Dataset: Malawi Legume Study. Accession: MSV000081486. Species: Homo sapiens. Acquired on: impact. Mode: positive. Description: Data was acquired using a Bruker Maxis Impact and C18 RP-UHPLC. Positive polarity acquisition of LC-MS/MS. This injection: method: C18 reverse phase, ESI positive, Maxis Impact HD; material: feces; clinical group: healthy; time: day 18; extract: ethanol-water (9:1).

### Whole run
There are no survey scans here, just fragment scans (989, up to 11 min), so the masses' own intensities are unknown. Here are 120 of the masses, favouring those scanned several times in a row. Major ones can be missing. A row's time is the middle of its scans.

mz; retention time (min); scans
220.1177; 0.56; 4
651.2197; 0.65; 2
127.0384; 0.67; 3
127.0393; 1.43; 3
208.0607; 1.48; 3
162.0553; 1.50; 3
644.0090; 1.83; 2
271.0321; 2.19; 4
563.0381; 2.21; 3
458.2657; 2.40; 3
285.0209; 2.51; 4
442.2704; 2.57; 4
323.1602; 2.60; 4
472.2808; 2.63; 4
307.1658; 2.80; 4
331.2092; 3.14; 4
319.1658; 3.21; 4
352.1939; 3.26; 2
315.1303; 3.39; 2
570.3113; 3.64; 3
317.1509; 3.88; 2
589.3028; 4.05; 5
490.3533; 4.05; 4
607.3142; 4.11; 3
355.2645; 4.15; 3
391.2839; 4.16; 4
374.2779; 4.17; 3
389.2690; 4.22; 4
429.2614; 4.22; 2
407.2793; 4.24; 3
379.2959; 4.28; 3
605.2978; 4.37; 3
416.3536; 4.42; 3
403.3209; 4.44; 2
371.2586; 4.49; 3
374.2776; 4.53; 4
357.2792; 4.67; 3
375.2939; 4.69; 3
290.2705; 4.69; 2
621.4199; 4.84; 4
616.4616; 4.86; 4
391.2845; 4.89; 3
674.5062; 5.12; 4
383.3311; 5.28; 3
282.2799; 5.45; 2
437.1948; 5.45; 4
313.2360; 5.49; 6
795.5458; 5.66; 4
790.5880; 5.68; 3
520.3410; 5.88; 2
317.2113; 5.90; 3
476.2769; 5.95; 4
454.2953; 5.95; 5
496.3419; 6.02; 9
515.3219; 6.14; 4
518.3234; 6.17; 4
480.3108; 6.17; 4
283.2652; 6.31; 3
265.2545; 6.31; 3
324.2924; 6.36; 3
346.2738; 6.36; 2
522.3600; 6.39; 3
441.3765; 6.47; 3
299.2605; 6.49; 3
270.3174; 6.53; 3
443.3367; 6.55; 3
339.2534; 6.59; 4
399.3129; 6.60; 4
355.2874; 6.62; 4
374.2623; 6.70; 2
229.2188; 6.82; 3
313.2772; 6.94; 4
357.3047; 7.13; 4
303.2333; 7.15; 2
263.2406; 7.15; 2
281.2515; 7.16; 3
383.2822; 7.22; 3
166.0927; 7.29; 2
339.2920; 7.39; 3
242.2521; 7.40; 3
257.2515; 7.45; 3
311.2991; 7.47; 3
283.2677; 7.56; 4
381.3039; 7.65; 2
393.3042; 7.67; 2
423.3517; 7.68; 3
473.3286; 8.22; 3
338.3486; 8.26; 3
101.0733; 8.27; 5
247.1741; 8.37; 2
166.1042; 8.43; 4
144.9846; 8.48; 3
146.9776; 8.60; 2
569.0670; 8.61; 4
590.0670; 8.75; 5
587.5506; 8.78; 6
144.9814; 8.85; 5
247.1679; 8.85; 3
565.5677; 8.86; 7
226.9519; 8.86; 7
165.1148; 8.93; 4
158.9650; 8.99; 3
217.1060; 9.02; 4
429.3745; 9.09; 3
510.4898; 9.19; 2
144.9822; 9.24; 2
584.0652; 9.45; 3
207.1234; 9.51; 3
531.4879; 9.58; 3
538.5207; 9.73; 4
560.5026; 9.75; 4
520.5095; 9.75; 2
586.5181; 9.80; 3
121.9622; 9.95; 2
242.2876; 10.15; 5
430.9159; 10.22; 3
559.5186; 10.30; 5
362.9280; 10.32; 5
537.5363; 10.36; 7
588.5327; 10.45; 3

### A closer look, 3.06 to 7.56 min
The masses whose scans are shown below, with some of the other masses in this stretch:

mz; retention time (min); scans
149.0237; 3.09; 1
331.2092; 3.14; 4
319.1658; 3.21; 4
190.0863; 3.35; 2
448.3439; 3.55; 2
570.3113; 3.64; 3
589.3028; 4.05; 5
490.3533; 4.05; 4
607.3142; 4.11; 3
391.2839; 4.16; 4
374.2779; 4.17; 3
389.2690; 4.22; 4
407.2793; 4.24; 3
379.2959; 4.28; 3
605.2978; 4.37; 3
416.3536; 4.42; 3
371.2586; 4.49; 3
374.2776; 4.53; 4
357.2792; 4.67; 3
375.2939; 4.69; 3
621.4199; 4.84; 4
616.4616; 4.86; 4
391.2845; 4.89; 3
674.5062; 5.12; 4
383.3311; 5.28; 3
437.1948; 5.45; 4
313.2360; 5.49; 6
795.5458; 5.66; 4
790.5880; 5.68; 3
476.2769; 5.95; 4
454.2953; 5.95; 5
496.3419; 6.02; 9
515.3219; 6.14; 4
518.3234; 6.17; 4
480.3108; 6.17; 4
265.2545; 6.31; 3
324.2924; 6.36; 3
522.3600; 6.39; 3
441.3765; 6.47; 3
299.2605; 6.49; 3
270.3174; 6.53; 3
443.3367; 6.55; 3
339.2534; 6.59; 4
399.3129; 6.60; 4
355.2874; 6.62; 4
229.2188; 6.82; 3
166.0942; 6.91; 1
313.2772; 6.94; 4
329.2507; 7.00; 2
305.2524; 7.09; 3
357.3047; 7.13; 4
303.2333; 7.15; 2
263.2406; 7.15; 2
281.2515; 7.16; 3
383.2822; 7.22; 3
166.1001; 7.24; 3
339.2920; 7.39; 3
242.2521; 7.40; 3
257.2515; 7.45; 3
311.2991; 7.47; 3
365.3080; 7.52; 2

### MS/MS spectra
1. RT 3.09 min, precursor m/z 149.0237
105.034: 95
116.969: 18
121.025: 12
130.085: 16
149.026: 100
Composition C8H5O3+; not identified further. Confidence 0.96.
Annotated peaks:
  105.034 C7H5O+ loss of CO2

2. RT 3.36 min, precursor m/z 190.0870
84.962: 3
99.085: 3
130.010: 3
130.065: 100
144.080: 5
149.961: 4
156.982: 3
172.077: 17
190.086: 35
Ion C11H12NO2+, likely [M+H]+ of C11H11NO2; structure open. Confidence 1.00.
Annotated peaks:
  130.065 C9H8N+ loss of C2H4O2
  144.080 C10H10N+ loss of CH2O2
  172.077 C11H10NO+ loss of H2O
  190.086 precursor
Structure candidates for C11H11NO2 [M+H]+, most likely first:
  Indole-3-propionic acid, O=C(O)CCc1c[nH]c2ccccc12: 36%
  none of these: 64%

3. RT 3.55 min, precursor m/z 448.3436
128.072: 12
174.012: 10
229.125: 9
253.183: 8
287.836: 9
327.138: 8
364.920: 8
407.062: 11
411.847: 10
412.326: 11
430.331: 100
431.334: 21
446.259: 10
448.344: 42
Composition C27H46NO4+; not identified further. Confidence 0.95.
Annotated peaks:
  430.331 C27H44NO3+ loss of H2O
  448.344 precursor

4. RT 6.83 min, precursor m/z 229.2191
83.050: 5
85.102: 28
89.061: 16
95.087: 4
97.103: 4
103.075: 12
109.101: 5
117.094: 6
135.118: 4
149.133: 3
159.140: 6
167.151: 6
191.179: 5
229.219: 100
Fragments with one fitting formula: 89.061 C4H9O2+. Often a marker: 89.061 (polyethylene glycol unit); isomers are possible.

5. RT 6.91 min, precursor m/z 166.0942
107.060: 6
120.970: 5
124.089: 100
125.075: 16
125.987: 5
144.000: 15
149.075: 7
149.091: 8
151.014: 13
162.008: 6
Fragments with one fitting formula: 149.091 C5H13N2O3+.

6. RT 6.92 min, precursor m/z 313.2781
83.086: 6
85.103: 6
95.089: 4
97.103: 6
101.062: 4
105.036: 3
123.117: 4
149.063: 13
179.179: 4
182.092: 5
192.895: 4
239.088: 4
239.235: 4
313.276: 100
Fragments with one fitting formula: 83.086 C6H11+.

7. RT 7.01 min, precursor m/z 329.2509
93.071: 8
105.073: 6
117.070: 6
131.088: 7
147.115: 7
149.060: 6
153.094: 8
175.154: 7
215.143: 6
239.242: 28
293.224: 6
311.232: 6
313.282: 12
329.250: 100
Fragments with one fitting formula: 117.070 C9H9+, 93.071 C7H9+.

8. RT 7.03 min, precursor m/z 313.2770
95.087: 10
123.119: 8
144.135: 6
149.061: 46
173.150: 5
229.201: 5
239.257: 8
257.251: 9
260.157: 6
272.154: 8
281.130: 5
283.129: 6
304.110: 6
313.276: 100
Fragments with one fitting formula: 95.087 C7H11+.

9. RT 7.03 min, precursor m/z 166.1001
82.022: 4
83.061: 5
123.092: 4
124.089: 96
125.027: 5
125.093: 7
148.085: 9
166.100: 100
Mass differences fit C2H2O to 124.089. Fragments with one fitting formula: 83.061 C4H7N2+.

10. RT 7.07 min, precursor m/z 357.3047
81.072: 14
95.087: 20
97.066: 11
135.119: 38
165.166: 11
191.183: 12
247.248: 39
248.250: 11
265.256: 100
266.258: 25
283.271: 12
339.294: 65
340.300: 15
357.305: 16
Mass differences fit H2O to 339.294. Fragments with one fitting formula: 97.066 C6H9O+, 95.087 C7H11+.

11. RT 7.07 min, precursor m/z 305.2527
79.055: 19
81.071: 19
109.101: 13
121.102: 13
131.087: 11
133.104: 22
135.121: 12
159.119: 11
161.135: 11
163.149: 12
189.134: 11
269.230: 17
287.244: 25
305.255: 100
Mass differences fit 2 H2O to 269.230. Fragments with one fitting formula: 81.071 C6H9+, 79.055 C6H7+.

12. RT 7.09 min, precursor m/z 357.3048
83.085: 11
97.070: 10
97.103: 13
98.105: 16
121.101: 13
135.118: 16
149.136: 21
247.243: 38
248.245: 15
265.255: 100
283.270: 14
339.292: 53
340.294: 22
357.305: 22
Fragments with one fitting formula: 135.118 C10H15+, 121.101 C9H13+, 83.085 C6H11+.

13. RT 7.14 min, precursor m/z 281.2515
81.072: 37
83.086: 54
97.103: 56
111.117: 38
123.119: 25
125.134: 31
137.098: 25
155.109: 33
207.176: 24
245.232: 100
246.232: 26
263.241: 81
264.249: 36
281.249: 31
Mass differences fit H2O to 263.241, 2 H2O to 245.232.

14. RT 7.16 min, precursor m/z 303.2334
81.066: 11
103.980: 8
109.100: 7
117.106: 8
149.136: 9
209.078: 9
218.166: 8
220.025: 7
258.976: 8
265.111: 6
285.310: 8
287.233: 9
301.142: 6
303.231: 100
Tentative composition C20H31O2+. A better scan would help confirm this.

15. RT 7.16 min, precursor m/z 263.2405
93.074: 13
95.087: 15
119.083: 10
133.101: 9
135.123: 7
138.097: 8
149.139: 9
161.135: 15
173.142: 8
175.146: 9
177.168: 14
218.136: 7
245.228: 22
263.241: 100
No annotation.

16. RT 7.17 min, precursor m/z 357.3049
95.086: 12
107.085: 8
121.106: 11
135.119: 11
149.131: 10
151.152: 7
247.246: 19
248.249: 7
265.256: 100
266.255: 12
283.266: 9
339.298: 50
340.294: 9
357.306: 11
Fragments with one fitting formula: 95.086 C7H11+.

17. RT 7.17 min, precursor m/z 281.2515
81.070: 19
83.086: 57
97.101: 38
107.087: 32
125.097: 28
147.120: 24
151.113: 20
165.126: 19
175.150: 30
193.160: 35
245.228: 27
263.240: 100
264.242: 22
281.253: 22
Mass differences fit H2O to 263.240. Fragments with one fitting formula: 81.070 C6H9+.

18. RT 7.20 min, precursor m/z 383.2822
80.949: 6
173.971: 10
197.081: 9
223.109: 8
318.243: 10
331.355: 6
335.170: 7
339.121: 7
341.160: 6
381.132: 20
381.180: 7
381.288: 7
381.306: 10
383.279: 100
Tentative composition C22H39O5+. A better scan would help confirm this.

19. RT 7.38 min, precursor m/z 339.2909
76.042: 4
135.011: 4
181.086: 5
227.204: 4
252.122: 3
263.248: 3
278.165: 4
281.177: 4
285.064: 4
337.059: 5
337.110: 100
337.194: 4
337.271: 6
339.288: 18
Tentative composition C21H39O3+. A better scan would help confirm this. Some main peaks are unassigned, so the spectrum may be mixed.

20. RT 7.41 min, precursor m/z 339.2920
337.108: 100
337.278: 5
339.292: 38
Tentative composition C21H39O3+. A better scan would help confirm this. Some main peaks are unassigned, so the spectrum may be mixed.

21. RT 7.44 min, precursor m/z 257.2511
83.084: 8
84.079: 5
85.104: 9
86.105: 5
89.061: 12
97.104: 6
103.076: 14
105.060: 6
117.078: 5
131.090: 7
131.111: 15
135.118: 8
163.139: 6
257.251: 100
Unknown.

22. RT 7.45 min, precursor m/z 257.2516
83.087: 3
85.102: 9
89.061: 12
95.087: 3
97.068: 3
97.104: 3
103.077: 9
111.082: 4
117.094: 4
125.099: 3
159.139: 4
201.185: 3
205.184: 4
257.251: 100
No annotation.

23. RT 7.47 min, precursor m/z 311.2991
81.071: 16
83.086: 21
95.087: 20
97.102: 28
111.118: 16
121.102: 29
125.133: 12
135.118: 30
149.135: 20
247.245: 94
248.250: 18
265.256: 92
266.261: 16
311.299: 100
Mass differences fit C2H6O to 265.256. Fragments with one fitting formula: 97.102 C7H13+, 83.086 C6H11+.

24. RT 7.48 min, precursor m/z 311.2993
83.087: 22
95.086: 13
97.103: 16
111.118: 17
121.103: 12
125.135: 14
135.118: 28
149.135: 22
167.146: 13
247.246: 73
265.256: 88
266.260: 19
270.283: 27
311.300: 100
Mass differences fit C2H6O to 265.256. Fragments with one fitting formula: 111.118 C8H15+, 95.086 C7H11+, 83.087 C6H11+.

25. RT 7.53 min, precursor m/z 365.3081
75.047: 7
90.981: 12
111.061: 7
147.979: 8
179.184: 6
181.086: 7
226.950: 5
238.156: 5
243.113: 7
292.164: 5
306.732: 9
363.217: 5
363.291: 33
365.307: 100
Tentative composition C23H41O3+. A better scan would help confirm this.

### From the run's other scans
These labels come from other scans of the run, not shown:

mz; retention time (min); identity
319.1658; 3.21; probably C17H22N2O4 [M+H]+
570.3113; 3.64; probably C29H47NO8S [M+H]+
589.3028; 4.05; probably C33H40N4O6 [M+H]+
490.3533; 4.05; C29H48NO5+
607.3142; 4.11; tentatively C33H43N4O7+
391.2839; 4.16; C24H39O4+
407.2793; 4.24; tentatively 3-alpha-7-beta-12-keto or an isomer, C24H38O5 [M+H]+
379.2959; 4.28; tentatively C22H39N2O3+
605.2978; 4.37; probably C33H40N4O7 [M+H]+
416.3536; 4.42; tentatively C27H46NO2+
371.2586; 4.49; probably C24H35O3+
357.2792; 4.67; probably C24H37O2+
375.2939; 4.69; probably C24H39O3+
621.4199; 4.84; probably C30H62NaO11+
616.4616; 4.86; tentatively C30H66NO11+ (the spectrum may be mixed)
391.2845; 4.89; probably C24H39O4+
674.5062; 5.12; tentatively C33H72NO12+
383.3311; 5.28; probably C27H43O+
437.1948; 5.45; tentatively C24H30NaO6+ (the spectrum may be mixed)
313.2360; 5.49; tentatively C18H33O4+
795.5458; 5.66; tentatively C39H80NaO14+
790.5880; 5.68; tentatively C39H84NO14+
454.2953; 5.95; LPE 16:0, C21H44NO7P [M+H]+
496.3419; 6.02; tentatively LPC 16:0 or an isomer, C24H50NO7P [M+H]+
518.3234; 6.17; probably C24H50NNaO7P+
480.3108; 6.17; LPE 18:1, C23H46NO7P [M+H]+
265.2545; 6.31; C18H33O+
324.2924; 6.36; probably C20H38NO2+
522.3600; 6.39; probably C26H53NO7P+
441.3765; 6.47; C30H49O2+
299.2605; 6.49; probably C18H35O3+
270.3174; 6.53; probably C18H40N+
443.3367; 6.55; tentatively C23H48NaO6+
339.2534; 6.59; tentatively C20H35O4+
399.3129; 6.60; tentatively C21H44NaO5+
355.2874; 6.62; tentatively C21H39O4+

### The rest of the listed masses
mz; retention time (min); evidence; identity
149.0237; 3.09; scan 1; C8H5O3+
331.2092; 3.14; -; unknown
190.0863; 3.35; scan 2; probably C11H11NO2 [M+H]+
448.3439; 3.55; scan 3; C27H46NO4+
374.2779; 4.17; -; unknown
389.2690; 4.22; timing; probably [M+H-H2O]+ of the molecule that gives 407.2793 (tentatively 3-alpha-7-beta-12-keto or an isomer)
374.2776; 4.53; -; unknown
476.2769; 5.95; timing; probably [M+Na]+ of the molecule that gives 454.2953 (LPE 16:0)
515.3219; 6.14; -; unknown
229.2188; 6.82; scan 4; unknown
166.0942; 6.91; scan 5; unknown
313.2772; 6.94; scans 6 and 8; unknown
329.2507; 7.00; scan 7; unknown
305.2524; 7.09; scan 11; unknown
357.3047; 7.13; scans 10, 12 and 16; unknown
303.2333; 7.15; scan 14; tentatively C20H31O2+
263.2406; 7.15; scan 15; unknown
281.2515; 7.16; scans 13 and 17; unknown
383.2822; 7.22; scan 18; tentatively C22H39O5+
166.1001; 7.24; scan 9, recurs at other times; unknown (perhaps background, or a peak's tail)
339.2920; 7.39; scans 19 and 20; tentatively C21H39O3+ (the spectrum may be mixed)
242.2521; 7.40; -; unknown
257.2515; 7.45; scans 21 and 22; unknown
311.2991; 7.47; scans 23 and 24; unknown
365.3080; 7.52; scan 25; tentatively C23H41O3+

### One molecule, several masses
- At 4.24 min, 2 masses probably come from one molecule, tentatively 3-alpha-7-beta-12-keto or an isomer (C24H38O5): 407.2793 [M+H]+ and 389.2690 [M+H-H2O]+.
- At 5.95 min, 2 masses probably come from one molecule, LPE 16:0 (C21H44NO7P): 454.2953 [M+H]+ and 476.2769 [M+Na]+.